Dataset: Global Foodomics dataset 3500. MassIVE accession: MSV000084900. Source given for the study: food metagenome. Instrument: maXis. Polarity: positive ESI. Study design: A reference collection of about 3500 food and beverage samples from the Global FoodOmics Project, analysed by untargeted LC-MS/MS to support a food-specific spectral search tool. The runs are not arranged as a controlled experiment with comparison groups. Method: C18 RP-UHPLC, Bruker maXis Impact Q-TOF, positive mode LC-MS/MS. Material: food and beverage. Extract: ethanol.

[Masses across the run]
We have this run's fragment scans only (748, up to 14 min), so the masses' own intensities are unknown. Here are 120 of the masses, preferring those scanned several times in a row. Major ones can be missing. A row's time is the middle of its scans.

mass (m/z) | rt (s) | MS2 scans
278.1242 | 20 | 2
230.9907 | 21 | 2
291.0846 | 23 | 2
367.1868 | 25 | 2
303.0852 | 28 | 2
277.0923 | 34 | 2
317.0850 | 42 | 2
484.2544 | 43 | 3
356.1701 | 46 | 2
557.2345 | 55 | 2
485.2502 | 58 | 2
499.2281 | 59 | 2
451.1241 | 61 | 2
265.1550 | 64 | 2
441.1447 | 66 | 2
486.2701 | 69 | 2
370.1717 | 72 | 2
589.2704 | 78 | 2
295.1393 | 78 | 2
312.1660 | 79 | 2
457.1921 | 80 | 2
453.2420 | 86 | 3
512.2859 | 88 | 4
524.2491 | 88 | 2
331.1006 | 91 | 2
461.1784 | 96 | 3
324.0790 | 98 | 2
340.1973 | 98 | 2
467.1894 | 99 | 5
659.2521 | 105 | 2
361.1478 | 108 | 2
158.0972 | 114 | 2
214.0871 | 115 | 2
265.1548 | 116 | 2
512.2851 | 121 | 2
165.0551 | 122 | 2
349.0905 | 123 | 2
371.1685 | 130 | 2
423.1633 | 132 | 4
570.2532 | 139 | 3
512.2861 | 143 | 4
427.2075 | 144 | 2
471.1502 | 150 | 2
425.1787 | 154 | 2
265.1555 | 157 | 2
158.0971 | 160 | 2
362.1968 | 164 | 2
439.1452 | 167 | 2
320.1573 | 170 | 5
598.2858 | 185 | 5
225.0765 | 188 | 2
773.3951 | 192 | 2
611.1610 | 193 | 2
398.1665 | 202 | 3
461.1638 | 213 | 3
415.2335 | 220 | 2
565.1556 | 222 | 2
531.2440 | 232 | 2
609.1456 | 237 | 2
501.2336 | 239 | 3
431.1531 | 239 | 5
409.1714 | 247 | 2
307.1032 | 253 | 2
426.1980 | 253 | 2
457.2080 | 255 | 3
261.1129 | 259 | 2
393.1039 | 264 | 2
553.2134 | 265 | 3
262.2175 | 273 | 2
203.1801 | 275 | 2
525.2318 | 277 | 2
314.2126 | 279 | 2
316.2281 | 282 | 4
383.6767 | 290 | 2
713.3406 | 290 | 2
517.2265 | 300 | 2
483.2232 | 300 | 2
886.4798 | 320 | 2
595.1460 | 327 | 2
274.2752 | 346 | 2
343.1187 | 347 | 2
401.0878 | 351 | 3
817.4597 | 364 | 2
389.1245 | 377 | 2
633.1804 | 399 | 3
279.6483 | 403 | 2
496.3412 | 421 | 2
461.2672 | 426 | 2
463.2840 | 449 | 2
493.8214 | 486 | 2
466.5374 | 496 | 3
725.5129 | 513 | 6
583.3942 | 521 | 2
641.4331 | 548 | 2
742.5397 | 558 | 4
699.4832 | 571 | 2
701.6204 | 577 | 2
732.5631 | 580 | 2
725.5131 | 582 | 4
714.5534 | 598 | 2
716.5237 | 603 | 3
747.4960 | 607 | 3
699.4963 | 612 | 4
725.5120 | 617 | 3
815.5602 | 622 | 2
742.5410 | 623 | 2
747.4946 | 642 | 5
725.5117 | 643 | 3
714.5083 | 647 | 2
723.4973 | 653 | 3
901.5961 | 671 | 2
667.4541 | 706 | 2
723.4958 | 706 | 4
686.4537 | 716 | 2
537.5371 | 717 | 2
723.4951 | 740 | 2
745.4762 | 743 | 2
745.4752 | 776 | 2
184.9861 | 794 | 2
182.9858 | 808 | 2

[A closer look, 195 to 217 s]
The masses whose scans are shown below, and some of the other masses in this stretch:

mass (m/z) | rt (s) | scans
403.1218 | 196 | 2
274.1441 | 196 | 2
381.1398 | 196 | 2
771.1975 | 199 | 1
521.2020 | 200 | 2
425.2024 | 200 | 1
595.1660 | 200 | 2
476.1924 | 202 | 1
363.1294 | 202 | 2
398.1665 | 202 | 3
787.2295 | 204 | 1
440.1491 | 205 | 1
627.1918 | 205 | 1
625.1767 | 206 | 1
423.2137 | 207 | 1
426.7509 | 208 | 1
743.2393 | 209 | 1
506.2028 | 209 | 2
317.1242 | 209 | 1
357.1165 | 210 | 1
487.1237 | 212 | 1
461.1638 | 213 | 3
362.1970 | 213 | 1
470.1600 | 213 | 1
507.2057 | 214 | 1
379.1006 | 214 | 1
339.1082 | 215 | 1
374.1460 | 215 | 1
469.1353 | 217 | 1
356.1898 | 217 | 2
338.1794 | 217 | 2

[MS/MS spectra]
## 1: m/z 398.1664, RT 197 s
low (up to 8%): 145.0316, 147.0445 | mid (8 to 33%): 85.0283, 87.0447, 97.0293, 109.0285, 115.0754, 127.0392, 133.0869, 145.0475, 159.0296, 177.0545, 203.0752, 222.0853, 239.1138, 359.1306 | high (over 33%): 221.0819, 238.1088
Best ion formula, uncertain: C15H28NO11+. This scan alone may not settle the call.
Annotated peaks: m/z 85.0283 C4H5O2+; m/z 87.0447 C4H7O2+; m/z 97.0293 C5H5O2+; m/z 109.0285 C6H5O2+; m/z 115.0754 C6H11O2+; m/z 127.0392 C6H7O3+; m/z 133.0869 C6H13O3+; m/z 147.0445 C9H7O2+; m/z 159.0296 C6H7O5+; m/z 177.0545 C10H9O3+; m/z 221.0819 C12H13O4+; m/z 238.1088 C12H16NO4+

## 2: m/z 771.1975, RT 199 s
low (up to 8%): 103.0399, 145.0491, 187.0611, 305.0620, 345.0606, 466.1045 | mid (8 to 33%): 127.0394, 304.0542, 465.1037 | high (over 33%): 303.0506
Likely formula C33H38O21 ([M+H]+, ion C33H39O21+).
Annotated peaks: m/z 127.0394 C6H7O3+; m/z 145.0491 C6H9O4+; m/z 187.0611 C8H11O5+; m/z 303.0506 C15H11O7+; m/z 465.1037 C21H21O12+

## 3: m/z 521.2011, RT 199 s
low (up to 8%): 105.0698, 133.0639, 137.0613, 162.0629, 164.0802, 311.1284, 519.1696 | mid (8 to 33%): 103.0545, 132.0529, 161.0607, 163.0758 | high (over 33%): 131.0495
Composition C26H33O11+; not identified further.
Annotated peaks: m/z 103.0545 C8H7+; m/z 131.0495 C9H7O+; m/z 161.0607 C10H9O2+; m/z 163.0758 C10H11O2+

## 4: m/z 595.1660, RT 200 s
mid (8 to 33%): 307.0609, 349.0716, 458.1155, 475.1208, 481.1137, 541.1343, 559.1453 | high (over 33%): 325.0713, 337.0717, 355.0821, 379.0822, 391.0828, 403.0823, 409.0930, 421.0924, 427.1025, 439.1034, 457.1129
Neutral formula C27H30O15 ([M+H]+); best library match Vicenin 2, SMILES O=c1cc(-c2ccc(O)cc2)oc2c(C3OC(CO)C(O)C(O)C3O)c(O)c(C3OC(CO)C(O)C(O)C3O)c(O)c12. Ambiguous: 5,7-dihydroxy-3-(4-hydroxyphenyl)-6,8-bis[3,4,5-trihydroxy-6-(hydroxymethyl)oxan-2-yl]chromen-4-one (O=c1c(-c2ccc(O)cc2)coc2c(C3OC(CO)C(O)C(O)C3O)c(O)c(C3OC(CO)C(O)C(O)C3O)c(O)c12) fits too.
Annotated peaks: m/z 307.0609 C18H11O5+; m/z 325.0713 C18H13O6+; m/z 337.0717 C19H13O6+; m/z 355.0821 C19H15O7+; m/z 427.1025 C22H19O9+ loss of C5H12O6; m/z 457.1129 C23H21O10+ loss of C4H10O5; m/z 481.1137 C25H21O10+; m/z 541.1343 C27H25O12+ loss of 3 H2O; m/z 559.1453 C27H27O13+ loss of 2 H2O

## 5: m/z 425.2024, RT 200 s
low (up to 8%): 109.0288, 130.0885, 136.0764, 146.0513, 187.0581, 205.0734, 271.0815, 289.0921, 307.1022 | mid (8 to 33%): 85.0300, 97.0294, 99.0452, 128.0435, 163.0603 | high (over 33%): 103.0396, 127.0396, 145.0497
Likely formula C18H32O11 ([M+H]+, ion C18H33O11+). Likely class: Saccharolipids.
Annotated peaks: m/z 97.0294 C5H5O2+; m/z 99.0452 C5H7O2+; m/z 103.0396 C4H7O3+; m/z 109.0288 C6H5O2+; m/z 127.0396 C6H7O3+; m/z 145.0497 C6H9O4+; m/z 163.0603 C6H11O5+

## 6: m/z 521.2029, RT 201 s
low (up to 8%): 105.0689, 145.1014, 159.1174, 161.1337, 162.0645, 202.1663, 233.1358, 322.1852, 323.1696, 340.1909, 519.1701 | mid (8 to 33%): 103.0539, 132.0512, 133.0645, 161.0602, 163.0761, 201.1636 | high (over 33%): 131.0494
Composition C26H33O11+; not identified further.
Annotated peaks: m/z 103.0539 C8H7+; m/z 131.0494 C9H7O+; m/z 133.0645 C9H9O+; m/z 145.1014 C11H13+; m/z 161.0602 C10H9O2+; m/z 163.0761 C10H11O2+; m/z 201.1636 C15H21+

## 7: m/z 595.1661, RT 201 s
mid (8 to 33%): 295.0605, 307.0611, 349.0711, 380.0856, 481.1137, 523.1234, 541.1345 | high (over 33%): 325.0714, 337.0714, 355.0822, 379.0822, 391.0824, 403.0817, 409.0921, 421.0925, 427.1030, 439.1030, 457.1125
Vicenin 2, C27H30O15, [M+H]+, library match (level 2). SMILES C1(c2c(O)c(C3OC(CO)C(O)C(O)C3O)c(O)c3c(=O)cc(-c4ccc(O)cc4)oc23)OC(CO)C(O)C(O)C1O The spectrum does not separate it from 5,7-dihydroxy-3-(4-hydroxyphenyl)-6,8-bis[3,4,5-trihydroxy-6-(hydroxymethyl)oxan-2-yl]chromen-4-one (O=c1c(-c2ccc(O)cc2)coc2c(C3OC(CO)C(O)C(O)C3O)c(O)c(C3OC(CO)C(O)C(O)C3O)c(O)c12).
Annotated peaks: m/z 295.0605 C17H11O5+; m/z 307.0611 C18H11O5+; m/z 325.0714 C18H13O6+; m/z 337.0714 C19H13O6+; m/z 355.0822 C19H15O7+; m/z 427.1030 C22H19O9+ loss of C5H12O6; m/z 457.1125 C23H21O10+ loss of C4H10O5; m/z 481.1137 C25H21O10+; m/z 523.1234 C27H23O11+; m/z 541.1345 C27H25O12+ loss of 3 H2O

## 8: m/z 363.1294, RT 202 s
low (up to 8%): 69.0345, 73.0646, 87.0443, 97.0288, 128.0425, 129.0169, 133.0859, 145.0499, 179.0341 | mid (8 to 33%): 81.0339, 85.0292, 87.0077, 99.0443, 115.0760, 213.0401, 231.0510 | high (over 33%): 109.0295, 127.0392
Best ion formula, uncertain: C15H23O10+.
Annotated peaks: m/z 69.0345 C4H5O+; m/z 81.0339 C5H5O+; m/z 85.0292 C4H5O2+; m/z 87.0077 C3H3O3+; m/z 87.0443 C4H7O2+; m/z 97.0288 C5H5O2+; m/z 99.0443 C5H7O2+; m/z 109.0295 C6H5O2+; m/z 115.0760 C6H11O2+; m/z 127.0392 C6H7O3+; m/z 133.0859 C6H13O3+; m/z 145.0499 C6H9O4+; m/z 179.0341 C9H7O4+; m/z 213.0401 C9H9O6+ loss of C6H14O4; m/z 231.0510 C9H11O7+ loss of C6H12O3

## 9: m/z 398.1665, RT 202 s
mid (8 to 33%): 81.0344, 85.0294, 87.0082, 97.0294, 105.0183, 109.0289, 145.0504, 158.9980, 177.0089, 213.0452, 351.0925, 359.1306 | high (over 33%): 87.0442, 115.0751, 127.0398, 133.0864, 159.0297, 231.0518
Likely formula C15H24O11 ([M+NH4]+, ion C15H28NO11+).
Annotated peaks: m/z 81.0344 C5H5O+; m/z 85.0294 C4H5O2+; m/z 87.0082 C3H3O3+; m/z 87.0442 C4H7O2+; m/z 97.0294 C5H5O2+; m/z 105.0183 C3H5O4+; m/z 109.0289 C6H5O2+; m/z 115.0751 C6H11O2+; m/z 127.0398 C6H7O3+; m/z 133.0864 C6H13O3+; m/z 145.0504 C6H9O4+; m/z 159.0297 C6H7O5+

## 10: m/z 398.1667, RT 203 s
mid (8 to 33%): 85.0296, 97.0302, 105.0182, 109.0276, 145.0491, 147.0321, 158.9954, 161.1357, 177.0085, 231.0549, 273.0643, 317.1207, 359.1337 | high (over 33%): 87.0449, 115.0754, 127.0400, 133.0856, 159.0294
Likely formula C15H24O11 ([M+NH4]+, ion C15H28NO11+).
Annotated peaks: m/z 85.0296 C4H5O2+; m/z 87.0449 C4H7O2+; m/z 105.0182 C3H5O4+; m/z 115.0754 C6H11O2+; m/z 127.0400 C6H7O3+; m/z 133.0856 C6H13O3+; m/z 145.0491 C6H9O4+; m/z 159.0294 C6H7O5+

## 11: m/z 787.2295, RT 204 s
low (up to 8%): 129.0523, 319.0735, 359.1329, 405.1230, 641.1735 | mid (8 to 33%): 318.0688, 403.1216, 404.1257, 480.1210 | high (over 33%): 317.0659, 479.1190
Composition C34H43O21+; not identified further.
Candidates, with the chance of each: COc1cc(-c2oc3cc(OC4OC(COC5OC(C)C(O)C(O)C5O)C(O)C(O)C4O)cc(O)c3c(=O)c2OC2OC(CO)C(O)C(O)C2O)ccc1O as [M+H]+, p=0.12; COc1cc(-c2oc3cc(OC4OC(CO)C(O)C(O)C4O)cc(O)c3c(=O)c2OC2OC(COC3OC(C)C(O)C(O)C3O)C(O)C(O)C2O)ccc1O as [M+H]+, p=0.08; COc1ccc(-c2oc3cc(OC4OC(CO)C(O)C(O)C4O)cc(O)c3c(=O)c2OC2OC(COC3OC(C)C(O)C(O)C3O)C(O)C(O)C2O)cc1O as [M+H]+, p=0.07; COc1cc(-c2[o+]c3cc(O)cc(OC4OC(CO)C(O)C(O)C4O)c3cc2OC2OC(COC3OC(C)C(O)C(O)C3O)C(O)C(O)C2O)cc(O)c1O as [M]+, p=0.07; not listed, p=0.66
Annotated peaks: m/z 317.0659 C16H13O7+; m/z 479.1190 C22H23O12+

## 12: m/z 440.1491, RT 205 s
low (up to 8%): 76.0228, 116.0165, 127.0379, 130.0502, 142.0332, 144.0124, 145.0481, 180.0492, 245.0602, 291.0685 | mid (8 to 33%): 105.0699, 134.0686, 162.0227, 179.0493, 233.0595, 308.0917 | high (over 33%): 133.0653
Level 3: related to the [M+H]+ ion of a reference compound, COc1cc(CNC(CCC(=O)NC(CS)C(=O)NCC(=O)O)C(=O)O)cc(OC)c1O, with -H2O2 (-34.0055 Da). Ion C19H26N3O7S+, neutral C19H25N3O7S. Reads as H2O2 fewer. Treat the relationship as a lead only.
Annotated peaks: m/z 76.0228 C2H6NS+; m/z 116.0165 C4H6NOS+; m/z 130.0502 C5H8NO3+; m/z 133.0653 C9H9O+; m/z 142.0332 C6H8NOS+; m/z 144.0124 C5H6NO2S+; m/z 162.0227 C5H8NO3S+

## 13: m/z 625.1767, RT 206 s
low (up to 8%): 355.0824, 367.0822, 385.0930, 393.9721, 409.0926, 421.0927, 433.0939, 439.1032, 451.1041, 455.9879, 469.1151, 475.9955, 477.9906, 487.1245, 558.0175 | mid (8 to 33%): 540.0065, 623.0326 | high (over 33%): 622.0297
Composition C28H33O16+; not identified further. Some main peaks are unassigned, so the spectrum may be mixed.

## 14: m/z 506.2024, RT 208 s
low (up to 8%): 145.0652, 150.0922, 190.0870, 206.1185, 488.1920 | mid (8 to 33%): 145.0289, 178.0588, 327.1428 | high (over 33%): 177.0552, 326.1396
Likely formula C25H31NO10 ([M+H]+, ion C25H32NO10+).
Annotated peaks: m/z 145.0289 C9H5O2+; m/z 145.0652 C10H9O+; m/z 150.0922 C9H12NO+; m/z 177.0552 C10H9O3+; m/z 190.0870 C11H12NO2+; m/z 206.1185 C12H16NO2+; m/z 326.1396 C19H20NO4+ loss of C6H12O6

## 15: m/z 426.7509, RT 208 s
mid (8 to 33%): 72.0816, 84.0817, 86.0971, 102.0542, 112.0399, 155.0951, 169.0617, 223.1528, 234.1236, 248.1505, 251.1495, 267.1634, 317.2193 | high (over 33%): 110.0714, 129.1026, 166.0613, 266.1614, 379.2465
Low-mass fragments fit 112.0399 C5H6NO2+, 110.0714 C5H8N3+, 86.0971 C5H12N+, 84.0817 C5H10N+, 72.0816 C4H10N+. Possible markers: 110.0714 (histidine immonium), 86.0971 (leucine or isoleucine immonium).

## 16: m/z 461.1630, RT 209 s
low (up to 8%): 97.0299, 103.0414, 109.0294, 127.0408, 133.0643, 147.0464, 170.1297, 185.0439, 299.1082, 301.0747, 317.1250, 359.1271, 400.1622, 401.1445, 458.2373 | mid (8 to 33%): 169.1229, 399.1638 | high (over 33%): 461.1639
Low-mass fragments fit 109.0294 C6H5O2+. Candidate ion formulas, none certain: C25H22FN4O4+, score 0.22; C22H23F2N4O5+, score 0.10.

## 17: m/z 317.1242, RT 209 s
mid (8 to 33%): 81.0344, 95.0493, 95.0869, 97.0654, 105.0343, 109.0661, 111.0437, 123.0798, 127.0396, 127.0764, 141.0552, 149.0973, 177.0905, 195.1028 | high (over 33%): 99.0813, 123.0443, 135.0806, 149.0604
Likely formula C14H20O8 ([M+H]+, ion C14H21O8+).
Annotated peaks: m/z 81.0344 C5H5O+; m/z 95.0493 C6H7O+; m/z 95.0869 C7H11+; m/z 97.0654 C6H9O+; m/z 99.0813 C6H11O+; m/z 105.0343 C7H5O+; m/z 109.0661 C7H9O+; m/z 111.0437 C6H7O2+; m/z 123.0443 C7H7O2+ loss of C7H14O6; m/z 127.0396 C6H7O3+ loss of C8H14O5; m/z 127.0764 C7H11O2+ loss of C7H10O6; m/z 135.0806 C9H11O+ loss of C5H10O7; m/z 141.0552 C7H9O3+ loss of C7H12O5; m/z 149.0604 C9H9O2+ loss of C5H12O6; m/z 149.0973 C10H13O+ loss of C4H8O7; m/z 195.1028 C11H15O3+ loss of C3H6O5

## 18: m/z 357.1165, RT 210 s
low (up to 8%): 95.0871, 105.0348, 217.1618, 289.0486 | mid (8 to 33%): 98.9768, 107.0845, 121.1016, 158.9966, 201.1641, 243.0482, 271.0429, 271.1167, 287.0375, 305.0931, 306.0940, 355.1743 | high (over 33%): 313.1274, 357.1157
Best ion formula, uncertain: C14H22NaO9+.
Annotated peaks: m/z 105.0348 C7H5O+; m/z 121.1016 C9H13+; m/z 243.0482 C8H12NaO7+ loss of C6H10O2; m/z 271.0429 C9H12NaO8+ loss of C5H10O; m/z 271.1167 C11H20NaO6+ loss of C3H2O3; m/z 287.0375 C9H12NaO9+ loss of C5H10; m/z 313.1274 C13H22NaO7+ loss of CO2; m/z 357.1157 C14H22NaO9+ (precursor)

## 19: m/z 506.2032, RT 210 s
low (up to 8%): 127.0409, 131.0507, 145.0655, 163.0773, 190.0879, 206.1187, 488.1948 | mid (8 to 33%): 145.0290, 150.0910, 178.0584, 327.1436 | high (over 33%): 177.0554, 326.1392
Likely formula C25H31NO10 ([M+H]+, ion C25H32NO10+). Likely class: Fatty Acyls.
Annotated peaks: m/z 145.0290 C9H5O2+; m/z 145.0655 C10H9O+; m/z 150.0910 C9H12NO+; m/z 177.0554 C10H9O3+; m/z 190.0879 C11H12NO2+; m/z 206.1187 C12H16NO2+; m/z 326.1392 C19H20NO4+ loss of C6H12O6

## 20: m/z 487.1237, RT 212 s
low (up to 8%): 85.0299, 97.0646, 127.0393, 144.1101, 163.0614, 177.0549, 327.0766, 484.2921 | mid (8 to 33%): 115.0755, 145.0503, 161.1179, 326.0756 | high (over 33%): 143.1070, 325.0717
Neutral losses: C6H10O5 to 325.0717. Low-mass fragments fit 161.1179 C8H17O3+.

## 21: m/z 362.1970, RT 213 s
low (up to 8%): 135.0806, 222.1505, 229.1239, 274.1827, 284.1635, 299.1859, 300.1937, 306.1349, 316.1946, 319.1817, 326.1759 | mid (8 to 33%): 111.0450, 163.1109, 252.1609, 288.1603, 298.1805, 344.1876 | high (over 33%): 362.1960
Likely formula C20H27NO5 ([M+H]+, ion C20H28NO5+).
Annotated peaks: m/z 111.0450 C6H7O2+; m/z 135.0806 C9H11O+; m/z 222.1505 C13H20NO2+ loss of C7H8O3; m/z 229.1239 C15H17O2+ loss of C5H11NO3; m/z 252.1609 C14H22NO3+ loss of C6H6O2; m/z 274.1827 C17H24NO2+ loss of C3H4O3; m/z 284.1635 C15H24O5+•; m/z 288.1603 C17H22NO3+ loss of C3H6O2; m/z 298.1805 C19H24NO2+ loss of CH2O2 + H2O; m/z 306.1349 C16H20NO5+ loss of C4H8; m/z 326.1759 C20H24NO3+ loss of 2 H2O; m/z 344.1876 C20H26NO4+ loss of H2O; m/z 362.1960 C20H28NO5+ (precursor)

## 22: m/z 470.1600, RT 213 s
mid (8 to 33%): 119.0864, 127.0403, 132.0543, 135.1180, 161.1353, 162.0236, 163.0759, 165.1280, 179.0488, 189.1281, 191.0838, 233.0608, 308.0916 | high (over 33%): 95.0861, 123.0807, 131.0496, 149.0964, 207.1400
Likely formula C20H27N3O8S ([M+H]+, ion C20H28N3O8S+). This scan alone may not settle the call.
Candidates for C20H27N3O8S [M+H]+, with the chance of each: COc1cc(C=CCSCC(NC(=O)CCC(N)C(=O)O)C(=O)NCC(=O)O)ccc1O, p=0.21; COc1cc(C=CCNC(CCC(=O)NC(CS)C(=O)NCC(=O)O)C(=O)O)ccc1O (in silico), p=0.05; not listed, p=0.74
Annotated peaks: m/z 95.0861 C7H11+; m/z 119.0864 C9H11+; m/z 123.0807 C8H11O+; m/z 127.0403 C6H7O3+; m/z 131.0496 C9H7O+; m/z 135.1180 C10H15+; m/z 149.0964 C10H13O+; m/z 163.0759 C10H11O2+; m/z 165.1280 C11H17O+; m/z 189.1281 C13H17O+

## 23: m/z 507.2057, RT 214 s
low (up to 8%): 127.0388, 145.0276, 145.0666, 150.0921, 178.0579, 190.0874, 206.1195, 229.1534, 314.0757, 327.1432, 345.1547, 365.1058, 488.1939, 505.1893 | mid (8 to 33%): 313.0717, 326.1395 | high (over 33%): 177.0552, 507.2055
Neutral losses: C6H10O5 to 345.1547. Low-mass fragments fit 150.0921 C9H12NO+.

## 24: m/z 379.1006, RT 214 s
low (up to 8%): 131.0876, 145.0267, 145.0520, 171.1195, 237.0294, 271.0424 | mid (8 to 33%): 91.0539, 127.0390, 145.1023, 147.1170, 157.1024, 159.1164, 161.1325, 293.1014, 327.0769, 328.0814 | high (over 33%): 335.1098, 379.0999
Likely formula C16H20O9 ([M+Na]+, ion C16H20NaO9+).
Candidates for C16H20O9 [M+Na]+, with the chance of each: O=C(O)CC(=O)OCC1OC(OCc2ccccc2)C(O)C(O)C1O, p=0.40; Cc1ccc(OC2OC(COC(=O)CC(=O)O)C(O)C(O)C2O)cc1 (in silico), p=0.06; not listed, p=0.54
Annotated peaks: m/z 91.0539 C7H7+; m/z 127.0390 C6H7O3+; m/z 145.0267 C7H6NaO2+; m/z 145.1023 C11H13+; m/z 147.1170 C11H15+; m/z 157.1024 C12H13+; m/z 161.1325 C12H17+; m/z 271.0424 C9H12NaO8+ loss of C7H8O; m/z 293.1014 C13H18NaO6+ loss of C3H2O3; m/z 335.1098 C15H20NaO7+ loss of CO2; m/z 379.0999 C16H20NaO9+ (precursor)

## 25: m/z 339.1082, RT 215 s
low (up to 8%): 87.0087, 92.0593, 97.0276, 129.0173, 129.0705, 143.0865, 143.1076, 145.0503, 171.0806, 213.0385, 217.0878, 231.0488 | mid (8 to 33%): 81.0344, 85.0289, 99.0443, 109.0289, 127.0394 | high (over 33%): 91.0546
Composition C16H19O8+; not identified further.
Annotated peaks: m/z 81.0344 C5H5O+; m/z 85.0289 C4H5O2+; m/z 87.0087 C3H3O3+; m/z 91.0546 C7H7+; m/z 99.0443 C5H7O2+; m/z 109.0289 C6H5O2+; m/z 127.0394 C6H7O3+

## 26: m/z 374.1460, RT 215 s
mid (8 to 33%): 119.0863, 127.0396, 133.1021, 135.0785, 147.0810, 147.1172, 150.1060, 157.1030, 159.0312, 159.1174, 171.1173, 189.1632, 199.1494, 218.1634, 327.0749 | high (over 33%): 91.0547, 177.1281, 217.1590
Appears at about the same time as scan 24, and together they fit one molecule, C16H20O9, as [M+Na]+ there and [M+NH4]+ here. Tentatively O=C(O)CC(=O)OCC1OC(OCc2ccccc2)C(O)C(O)C1O or a related isomer (C16H20O9, [M+NH4]+). This scan alone may not settle the call.
Annotated peaks: m/z 91.0547 C7H7+; m/z 119.0863 C9H11+; m/z 127.0396 C6H7O3+; m/z 133.1021 C10H13+; m/z 147.0810 C10H11O+; m/z 147.1172 C11H15+; m/z 159.0312 C9H5NO2+•; m/z 159.1174 C12H15+; m/z 171.1173 C13H15+; m/z 177.1281 C12H17O+ loss of C4H7NO8; m/z 199.1494 C15H19+ loss of CH5NO9

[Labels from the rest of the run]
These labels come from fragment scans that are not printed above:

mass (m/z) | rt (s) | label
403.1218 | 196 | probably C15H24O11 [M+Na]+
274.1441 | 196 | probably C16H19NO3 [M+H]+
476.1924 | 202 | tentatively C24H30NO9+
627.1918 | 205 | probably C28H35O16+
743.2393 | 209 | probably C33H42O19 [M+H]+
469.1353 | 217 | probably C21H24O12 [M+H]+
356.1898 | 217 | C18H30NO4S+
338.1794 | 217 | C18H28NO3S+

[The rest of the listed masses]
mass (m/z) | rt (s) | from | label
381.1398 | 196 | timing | probably [M+H]+ of the molecule that gives 403.1218 (C15H24O11)
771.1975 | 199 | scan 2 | probably C33H38O21 [M+H]+
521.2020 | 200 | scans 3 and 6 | C26H33O11+
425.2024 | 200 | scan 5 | probably C18H32O11 [M+H]+
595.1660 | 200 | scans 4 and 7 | putatively Vicenin 2 or an isomer, C27H30O15 [M+H]+
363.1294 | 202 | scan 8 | tentatively C15H23O10+
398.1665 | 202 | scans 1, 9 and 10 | probably C15H24O11 [M+NH4]+
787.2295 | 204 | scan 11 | C34H43O21+
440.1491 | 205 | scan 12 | probably C19H25N3O7S [M+H]+
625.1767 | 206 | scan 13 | probably C28H33O16+ (the spectrum may be mixed)
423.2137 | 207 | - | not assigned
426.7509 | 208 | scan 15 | not assigned
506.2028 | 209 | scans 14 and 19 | probably C25H31NO10 [M+H]+
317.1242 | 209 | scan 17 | probably C14H20O8 [M+H]+
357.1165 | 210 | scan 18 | tentatively C14H22NaO9+
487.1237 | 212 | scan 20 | not assigned
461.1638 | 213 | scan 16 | not assigned
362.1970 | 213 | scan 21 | probably C20H27NO5 [M+H]+
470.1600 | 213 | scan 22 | probably C20H27N3O8S [M+H]+
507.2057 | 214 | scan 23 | not assigned
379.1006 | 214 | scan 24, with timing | probably [M+Na]+ of the molecule that gives 374.1460 (tentatively O=C(O)CC(=O)OCC1OC(OCc2ccccc2)C(O)C(O)C1O or an isomer)
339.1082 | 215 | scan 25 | C16H19O8+
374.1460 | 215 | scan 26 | tentatively O=C(O)CC(=O)OCC1OC(OCc2ccccc2)C(O)C(O)C1O or an isomer, C16H20O9 [M+NH4]+

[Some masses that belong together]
- At 196 s, 2 masses probably come from one molecule, C15H24O11: 403.1218 [M+Na]+ and 381.1398 [M+H]+.
- At 215 s, 2 masses probably come from one molecule, tentatively O=C(O)CC(=O)OCC1OC(OCc2ccccc2)C(O)C(O)C1O or an isomer (C16H20O9): 374.1460 [M+NH4]+ and 379.1006 [M+Na]+.